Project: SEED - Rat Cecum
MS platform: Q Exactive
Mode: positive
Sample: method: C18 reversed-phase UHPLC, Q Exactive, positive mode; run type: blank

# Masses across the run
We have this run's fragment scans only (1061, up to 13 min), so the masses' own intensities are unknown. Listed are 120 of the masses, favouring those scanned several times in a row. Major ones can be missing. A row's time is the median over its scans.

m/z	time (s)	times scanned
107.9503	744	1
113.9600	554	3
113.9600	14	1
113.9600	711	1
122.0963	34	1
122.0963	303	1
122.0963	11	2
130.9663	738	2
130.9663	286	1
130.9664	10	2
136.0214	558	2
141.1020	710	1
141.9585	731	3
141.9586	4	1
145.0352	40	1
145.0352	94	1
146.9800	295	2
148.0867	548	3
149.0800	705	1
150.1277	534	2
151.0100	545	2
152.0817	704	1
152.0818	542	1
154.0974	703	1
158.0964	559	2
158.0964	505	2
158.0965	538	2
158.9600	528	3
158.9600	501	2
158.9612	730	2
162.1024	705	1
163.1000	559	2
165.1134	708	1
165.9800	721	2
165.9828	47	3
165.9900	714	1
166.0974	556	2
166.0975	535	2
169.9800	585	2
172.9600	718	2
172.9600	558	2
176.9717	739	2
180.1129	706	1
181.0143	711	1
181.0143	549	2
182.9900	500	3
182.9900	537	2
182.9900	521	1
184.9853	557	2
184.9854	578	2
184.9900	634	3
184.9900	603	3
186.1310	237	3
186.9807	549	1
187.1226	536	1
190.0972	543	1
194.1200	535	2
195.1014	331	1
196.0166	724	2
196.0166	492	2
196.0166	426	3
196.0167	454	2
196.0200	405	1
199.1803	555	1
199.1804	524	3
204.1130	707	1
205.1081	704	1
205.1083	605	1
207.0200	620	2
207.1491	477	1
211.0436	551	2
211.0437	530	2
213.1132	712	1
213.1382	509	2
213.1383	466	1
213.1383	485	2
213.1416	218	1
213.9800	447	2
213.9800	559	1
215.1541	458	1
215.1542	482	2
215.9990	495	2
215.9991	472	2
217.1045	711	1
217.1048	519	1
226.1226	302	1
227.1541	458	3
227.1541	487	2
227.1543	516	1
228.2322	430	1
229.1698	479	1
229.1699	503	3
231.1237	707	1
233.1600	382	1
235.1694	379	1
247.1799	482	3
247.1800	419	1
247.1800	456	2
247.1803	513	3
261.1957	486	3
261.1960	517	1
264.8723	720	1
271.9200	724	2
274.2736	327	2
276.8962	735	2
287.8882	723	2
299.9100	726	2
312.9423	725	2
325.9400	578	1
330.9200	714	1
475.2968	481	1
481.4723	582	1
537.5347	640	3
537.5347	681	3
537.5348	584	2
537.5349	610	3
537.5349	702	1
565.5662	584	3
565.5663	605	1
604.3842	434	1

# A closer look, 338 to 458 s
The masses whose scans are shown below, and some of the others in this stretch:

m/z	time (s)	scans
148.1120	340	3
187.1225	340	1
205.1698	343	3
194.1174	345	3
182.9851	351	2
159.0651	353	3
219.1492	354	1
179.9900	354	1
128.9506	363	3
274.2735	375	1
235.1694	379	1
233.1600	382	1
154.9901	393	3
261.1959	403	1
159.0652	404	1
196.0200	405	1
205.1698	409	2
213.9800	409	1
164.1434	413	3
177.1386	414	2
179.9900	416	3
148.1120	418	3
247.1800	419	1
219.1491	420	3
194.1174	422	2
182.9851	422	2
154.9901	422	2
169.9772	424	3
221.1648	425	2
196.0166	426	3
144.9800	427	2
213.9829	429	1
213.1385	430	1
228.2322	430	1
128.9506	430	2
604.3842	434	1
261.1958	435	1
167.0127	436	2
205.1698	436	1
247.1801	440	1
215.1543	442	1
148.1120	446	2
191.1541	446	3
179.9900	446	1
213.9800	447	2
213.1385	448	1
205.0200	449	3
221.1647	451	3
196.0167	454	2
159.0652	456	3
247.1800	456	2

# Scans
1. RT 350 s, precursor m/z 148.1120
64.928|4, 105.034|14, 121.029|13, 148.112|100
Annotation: The ion is C10H14N+. This scan alone may not settle the call.

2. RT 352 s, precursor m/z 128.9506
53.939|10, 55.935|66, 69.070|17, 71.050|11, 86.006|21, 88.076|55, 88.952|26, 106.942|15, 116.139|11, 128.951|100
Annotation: Reads as iron adduct ion (FeC2H3NO2+). Confidence 0.97.

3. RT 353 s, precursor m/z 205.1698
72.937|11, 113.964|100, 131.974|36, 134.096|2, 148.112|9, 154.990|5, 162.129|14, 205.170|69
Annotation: Best ion formula, uncertain: C13H21N2+. This spectrum alone may not be enough to confirm it. Much of the strong signal is not assigned to this ion.

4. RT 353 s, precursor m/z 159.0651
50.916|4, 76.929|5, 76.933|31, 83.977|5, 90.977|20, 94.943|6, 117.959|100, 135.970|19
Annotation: Likely inorganic or metal-containing ion. Confidence 0.80.

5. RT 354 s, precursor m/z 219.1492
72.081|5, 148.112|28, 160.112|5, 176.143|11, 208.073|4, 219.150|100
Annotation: Neutral losses: HNCO to 176.143. Peaks explained: 176.143 C12H18N+, 148.112 C10H14N+. Likely formula C13H18N2O ([M+H]+, ion C13H19N2O+). Confidence 0.89.

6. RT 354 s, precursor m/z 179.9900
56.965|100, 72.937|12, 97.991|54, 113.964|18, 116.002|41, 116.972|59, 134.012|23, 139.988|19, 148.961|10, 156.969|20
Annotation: Likely inorganic or metal-containing ion. Confidence 0.80.

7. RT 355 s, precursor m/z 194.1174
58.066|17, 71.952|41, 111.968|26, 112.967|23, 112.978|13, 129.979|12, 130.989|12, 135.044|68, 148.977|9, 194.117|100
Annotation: Neutral losses: C3H9N to 135.044. Assigned ions: 135.044 C8H7O2+, 58.066 C3H8N+. Likely formula C11H16NO2 ([M]+, ion C11H16NO2+).

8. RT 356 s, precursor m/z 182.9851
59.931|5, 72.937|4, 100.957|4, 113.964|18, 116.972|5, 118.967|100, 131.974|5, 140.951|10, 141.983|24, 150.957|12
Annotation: Likely inorganic or metal-containing ion. Confidence 0.80.

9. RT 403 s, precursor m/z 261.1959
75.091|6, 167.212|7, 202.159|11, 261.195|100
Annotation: Peaks explained: 202.159 C14H20N+, 75.091 C3H11N2+. Likely formula C16H24N2O ([M+H]+, ion C16H25N2O+). Confidence 0.85.

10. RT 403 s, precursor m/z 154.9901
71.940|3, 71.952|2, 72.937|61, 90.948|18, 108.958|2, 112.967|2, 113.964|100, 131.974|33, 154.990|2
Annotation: Likely inorganic or metal-containing ion. Confidence 0.80.

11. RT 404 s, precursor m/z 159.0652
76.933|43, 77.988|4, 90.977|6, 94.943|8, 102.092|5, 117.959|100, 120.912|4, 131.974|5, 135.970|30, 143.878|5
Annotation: Likely inorganic or metal-containing ion. Confidence 0.80.

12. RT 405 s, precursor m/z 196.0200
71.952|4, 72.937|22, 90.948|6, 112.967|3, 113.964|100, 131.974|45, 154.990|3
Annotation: Likely inorganic or metal-containing ion. Confidence 0.80.

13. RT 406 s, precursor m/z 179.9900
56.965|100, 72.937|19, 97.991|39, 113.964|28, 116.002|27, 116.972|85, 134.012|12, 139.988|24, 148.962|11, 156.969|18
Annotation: Likely inorganic or metal-containing ion. Confidence 0.80.

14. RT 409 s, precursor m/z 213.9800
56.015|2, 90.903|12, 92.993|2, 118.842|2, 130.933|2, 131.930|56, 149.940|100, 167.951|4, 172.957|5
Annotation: Likely inorganic or metal-containing ion. Confidence 0.80.

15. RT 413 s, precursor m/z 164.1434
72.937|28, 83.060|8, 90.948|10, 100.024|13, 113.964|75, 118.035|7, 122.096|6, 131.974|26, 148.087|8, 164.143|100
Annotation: Likely inorganic or metal-containing ion. Confidence 0.80.

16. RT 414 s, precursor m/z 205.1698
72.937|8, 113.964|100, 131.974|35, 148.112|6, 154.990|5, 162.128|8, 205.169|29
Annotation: Best ion formula, uncertain: C13H21N2+. This spectrum alone may not be enough to confirm it. Much of the strong signal is not assigned to this ion.

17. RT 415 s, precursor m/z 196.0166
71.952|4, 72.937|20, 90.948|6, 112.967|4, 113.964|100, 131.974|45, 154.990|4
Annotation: Likely inorganic or metal-containing ion. Confidence 0.80.

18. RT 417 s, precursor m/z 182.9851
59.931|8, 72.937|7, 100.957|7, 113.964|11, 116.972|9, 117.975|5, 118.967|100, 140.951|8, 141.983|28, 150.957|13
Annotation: Likely inorganic or metal-containing ion. Confidence 0.80.

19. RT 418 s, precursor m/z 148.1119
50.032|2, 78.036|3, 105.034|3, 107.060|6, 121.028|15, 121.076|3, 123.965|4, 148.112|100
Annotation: Best ion formula, uncertain: C10H14N+. This scan alone may not settle the call.

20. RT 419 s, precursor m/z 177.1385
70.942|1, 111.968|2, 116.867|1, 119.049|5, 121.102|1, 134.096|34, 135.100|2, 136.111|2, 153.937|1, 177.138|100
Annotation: Assigned product ions: 136.111 C9H14N+, 134.096 C9H12N+. Likely formula C11H16N2 ([M+H]+, ion C11H17N2+). Confidence 0.89.
Ranked candidates for C11H16N2 [M+H]+:
- 1-(3-Methylphenyl)piperazine, Cc1cccc(N2CCNCC2)c1 (0.20)
- 1-(4-methylphenyl)piperazine, Cc1ccc(N2CCNCC2)cc1 (0.05)
- Ortho-Methylphenylpiperazine, Cc1ccccc1N1CCNCC1 (0.03)
- 1-methyl-3-phenylpiperazine, CN1CCNC(c2ccccc2)C1 (0.03)
- other (0.69)

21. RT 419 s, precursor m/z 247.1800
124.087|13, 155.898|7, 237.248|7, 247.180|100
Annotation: Best ion formula, uncertain: C15H23N2O+. This scan alone may not settle the call.

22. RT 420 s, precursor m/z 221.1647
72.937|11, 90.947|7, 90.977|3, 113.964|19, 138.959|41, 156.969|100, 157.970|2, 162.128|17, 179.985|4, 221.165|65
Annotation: Likely inorganic or metal-containing ion. Confidence 0.80.

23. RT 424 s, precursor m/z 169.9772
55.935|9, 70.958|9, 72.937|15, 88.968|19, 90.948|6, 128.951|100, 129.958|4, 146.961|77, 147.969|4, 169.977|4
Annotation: Likely inorganic or metal-containing ion. Confidence 0.80.

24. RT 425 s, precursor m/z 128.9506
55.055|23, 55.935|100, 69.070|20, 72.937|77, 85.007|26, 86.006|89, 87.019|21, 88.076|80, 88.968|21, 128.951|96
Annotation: Reads as iron adduct ion (FeC2H3NO2+). Confidence 0.97.

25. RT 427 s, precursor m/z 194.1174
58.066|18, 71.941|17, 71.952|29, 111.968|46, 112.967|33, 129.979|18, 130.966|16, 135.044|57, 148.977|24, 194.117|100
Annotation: Neutral losses: C3H9N to 135.044. Peaks explained: 135.044 C8H7O2+, 58.066 C3H8N+. Likely formula C11H16NO2 ([M]+, ion C11H16NO2+). Much of the strong signal is not assigned to this ion.

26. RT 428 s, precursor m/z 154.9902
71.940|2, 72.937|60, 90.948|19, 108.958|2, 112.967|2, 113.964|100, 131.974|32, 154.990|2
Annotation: Likely inorganic or metal-containing ion. Confidence 0.80.

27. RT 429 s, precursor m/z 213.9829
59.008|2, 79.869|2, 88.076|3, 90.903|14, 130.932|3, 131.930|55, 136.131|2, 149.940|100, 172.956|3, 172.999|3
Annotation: Likely inorganic or metal-containing ion. Confidence 0.80.

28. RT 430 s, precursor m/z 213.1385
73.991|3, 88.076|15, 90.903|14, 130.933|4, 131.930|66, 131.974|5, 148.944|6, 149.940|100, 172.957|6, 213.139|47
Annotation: Likely inorganic or metal-containing ion. Confidence 0.80.

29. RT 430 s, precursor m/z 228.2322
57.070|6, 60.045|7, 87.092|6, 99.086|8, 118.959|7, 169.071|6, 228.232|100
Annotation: Best ion formula, uncertain: C14H30NO+. This scan alone may not settle the call.

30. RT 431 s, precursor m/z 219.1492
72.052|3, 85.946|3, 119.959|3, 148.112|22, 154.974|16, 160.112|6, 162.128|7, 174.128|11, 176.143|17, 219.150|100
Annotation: Neutral losses: HNCO to 176.143, CH3NO to 174.128. Fragment formulas: 176.143 C12H18N+, 174.128 C12H16N+, 162.128 C11H16N+, 148.112 C10H14N+. Likely formula C13H18N2O ([M+H]+, ion C13H19N2O+). Confidence 0.82.

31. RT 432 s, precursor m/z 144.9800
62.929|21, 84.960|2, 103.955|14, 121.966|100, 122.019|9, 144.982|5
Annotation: Likely inorganic or metal-containing ion. Confidence 0.80.

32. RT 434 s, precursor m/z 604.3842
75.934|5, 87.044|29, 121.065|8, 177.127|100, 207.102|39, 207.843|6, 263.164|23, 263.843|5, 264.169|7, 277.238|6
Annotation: Fragment formulas: 277.238 C15H33O4+, 263.164 C16H23O3+, 207.102 C12H15O3+, 177.127 C12H17O+, 121.065 C8H9O+, 87.044 C4H7O2+. Likely Cc1cc(CCC(=O)OCCOCCOCCOC(=O)CCc2cc(C)c(O)c(C(C)(C)C)c2)cc(C(C)(C)C)c1O (C34H50O8, [M+NH4]+). Confidence 0.82. Likely class: Benzene and substituted derivatives.
Ranked candidates for C34H50O8 [M+NH4]+:
- Cc1cc(CCC(=O)OCCOCCOCCOC(=O)CCc2cc(C)c(O)c(C(C)(C)C)c2)cc(C(C)(C)C)c1O (0.82)
- other (0.18)

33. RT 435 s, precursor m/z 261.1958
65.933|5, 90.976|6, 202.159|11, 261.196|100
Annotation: Likely formula C16H24N2O ([M+H]+, ion C16H25N2O+). Confidence 0.77.

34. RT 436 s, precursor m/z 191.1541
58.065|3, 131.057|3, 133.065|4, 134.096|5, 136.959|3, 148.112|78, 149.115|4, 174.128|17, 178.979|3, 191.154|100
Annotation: Neutral losses: NH3 to 174.128. Likely formula C12H18N2 ([M+H]+, ion C12H19N2+). This scan alone may not settle the call. Confidence 0.87.

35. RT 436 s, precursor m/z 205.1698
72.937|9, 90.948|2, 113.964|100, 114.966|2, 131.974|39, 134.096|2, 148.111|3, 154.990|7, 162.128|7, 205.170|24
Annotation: Best ion formula, uncertain: C13H21N2+. This spectrum alone may not be enough to confirm it. Much of the strong signal is not assigned to this ion.

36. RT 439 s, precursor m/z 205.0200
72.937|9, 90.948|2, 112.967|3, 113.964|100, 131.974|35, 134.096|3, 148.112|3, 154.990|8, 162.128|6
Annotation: Likely inorganic or metal-containing ion. Confidence 0.80.

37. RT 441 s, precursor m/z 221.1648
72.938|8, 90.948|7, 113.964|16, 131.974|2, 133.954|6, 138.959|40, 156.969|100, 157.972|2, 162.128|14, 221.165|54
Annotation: Likely inorganic or metal-containing ion. Confidence 0.80.

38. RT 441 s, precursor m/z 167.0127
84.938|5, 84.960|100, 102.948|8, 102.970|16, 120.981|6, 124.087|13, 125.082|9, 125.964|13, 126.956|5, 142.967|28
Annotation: Likely inorganic or metal-containing ion. Confidence 0.80.

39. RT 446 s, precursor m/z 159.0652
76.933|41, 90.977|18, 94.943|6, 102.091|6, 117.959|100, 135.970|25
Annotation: Likely inorganic or metal-containing ion. Confidence 0.80.

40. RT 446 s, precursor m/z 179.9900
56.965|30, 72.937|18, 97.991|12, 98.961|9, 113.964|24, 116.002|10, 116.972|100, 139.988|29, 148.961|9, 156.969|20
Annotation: Likely inorganic or metal-containing ion. Confidence 0.80.

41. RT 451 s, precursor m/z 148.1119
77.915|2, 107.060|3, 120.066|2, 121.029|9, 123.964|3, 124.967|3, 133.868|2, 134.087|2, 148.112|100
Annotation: The ion is C10H14N+. This scan alone may not settle the call.

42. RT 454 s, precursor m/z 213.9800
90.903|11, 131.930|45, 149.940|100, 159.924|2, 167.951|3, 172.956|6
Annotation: Likely inorganic or metal-containing ion. Confidence 0.80.

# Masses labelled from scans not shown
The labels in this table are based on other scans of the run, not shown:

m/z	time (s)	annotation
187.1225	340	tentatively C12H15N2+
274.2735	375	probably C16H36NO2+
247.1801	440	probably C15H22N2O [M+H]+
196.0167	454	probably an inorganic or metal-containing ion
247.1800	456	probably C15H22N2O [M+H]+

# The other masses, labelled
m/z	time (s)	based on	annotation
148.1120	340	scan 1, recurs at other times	probably C10H14N+ (perhaps background, or a peak's tail)
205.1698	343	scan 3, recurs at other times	tentatively C13H21N2+ (the spectrum may be mixed) (perhaps background, or a peak's tail)
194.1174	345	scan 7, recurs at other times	probably C11H16NO2 [M]+ (perhaps background, or a peak's tail)
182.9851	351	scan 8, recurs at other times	probably an inorganic or metal-containing ion (perhaps background, or a peak's tail)
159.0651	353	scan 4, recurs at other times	probably an inorganic or metal-containing ion (perhaps background, or a peak's tail)
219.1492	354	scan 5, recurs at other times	probably C13H18N2O [M+H]+ (perhaps background, or a peak's tail)
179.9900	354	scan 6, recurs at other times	probably an inorganic or metal-containing ion (perhaps background, or a peak's tail)
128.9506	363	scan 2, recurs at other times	probably an iron adduct ion (perhaps background, or a peak's tail)
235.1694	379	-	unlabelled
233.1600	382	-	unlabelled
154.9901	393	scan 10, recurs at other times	probably an inorganic or metal-containing ion (perhaps background, or a peak's tail)
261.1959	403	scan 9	probably C16H24N2O [M+H]+
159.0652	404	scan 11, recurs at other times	probably an inorganic or metal-containing ion (perhaps background, or a peak's tail)
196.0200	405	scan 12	probably an inorganic or metal-containing ion
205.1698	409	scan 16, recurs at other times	tentatively C13H21N2+ (the spectrum may be mixed) (perhaps background, or a peak's tail)
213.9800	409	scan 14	probably an inorganic or metal-containing ion
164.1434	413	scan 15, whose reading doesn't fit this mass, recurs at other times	unlabelled (perhaps background, or a peak's tail)
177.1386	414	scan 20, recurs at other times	probably C11H16N2 [M+H]+ (perhaps background, or a peak's tail)
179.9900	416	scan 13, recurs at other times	probably an inorganic or metal-containing ion (perhaps background, or a peak's tail)
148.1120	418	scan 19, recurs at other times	tentatively C10H14N+ (perhaps background, or a peak's tail)
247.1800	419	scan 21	tentatively C15H23N2O+
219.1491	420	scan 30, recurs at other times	probably C13H18N2O [M+H]+ (perhaps background, or a peak's tail)
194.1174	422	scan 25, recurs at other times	probably C11H16NO2 [M]+ (the spectrum may be mixed) (perhaps background, or a peak's tail)
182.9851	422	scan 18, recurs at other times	probably an inorganic or metal-containing ion (perhaps background, or a peak's tail)
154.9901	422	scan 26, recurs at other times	probably an inorganic or metal-containing ion (perhaps background, or a peak's tail)
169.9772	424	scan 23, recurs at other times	probably an inorganic or metal-containing ion (perhaps background, or a peak's tail)
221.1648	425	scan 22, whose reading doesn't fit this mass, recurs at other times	unlabelled (perhaps background, or a peak's tail)
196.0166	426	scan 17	probably an inorganic or metal-containing ion
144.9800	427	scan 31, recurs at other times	probably an inorganic or metal-containing ion (perhaps background, or a peak's tail)
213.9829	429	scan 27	probably an inorganic or metal-containing ion
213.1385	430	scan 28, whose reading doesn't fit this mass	unlabelled
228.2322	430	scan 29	tentatively C14H30NO+
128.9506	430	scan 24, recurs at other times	probably an iron adduct ion (perhaps background, or a peak's tail)
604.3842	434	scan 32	likely Cc1cc(CCC(=O)OCCOCCOCCOC(=O)CCc2cc(C)c(O)c(C(C)(C)C)c2)cc(C(C)(C)C)c1O, C34H50O8 [M+NH4]+, usually a lab contaminant
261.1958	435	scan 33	probably C16H24N2O [M+H]+
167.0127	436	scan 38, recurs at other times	probably an inorganic or metal-containing ion (perhaps background, or a peak's tail)
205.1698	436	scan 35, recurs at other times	tentatively C13H21N2+ (the spectrum may be mixed) (perhaps background, or a peak's tail)
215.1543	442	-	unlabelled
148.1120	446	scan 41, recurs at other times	probably C10H14N+ (perhaps background, or a peak's tail)
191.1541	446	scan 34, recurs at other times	probably C12H18N2 [M+H]+ (perhaps background, or a peak's tail)
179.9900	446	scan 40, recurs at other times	probably an inorganic or metal-containing ion (perhaps background, or a peak's tail)
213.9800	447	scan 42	probably an inorganic or metal-containing ion
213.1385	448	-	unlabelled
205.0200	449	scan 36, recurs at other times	probably an inorganic or metal-containing ion (perhaps background, or a peak's tail)
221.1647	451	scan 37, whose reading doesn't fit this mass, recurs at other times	unlabelled (perhaps background, or a peak's tail)
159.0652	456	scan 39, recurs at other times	probably an inorganic or metal-containing ion (perhaps background, or a peak's tail)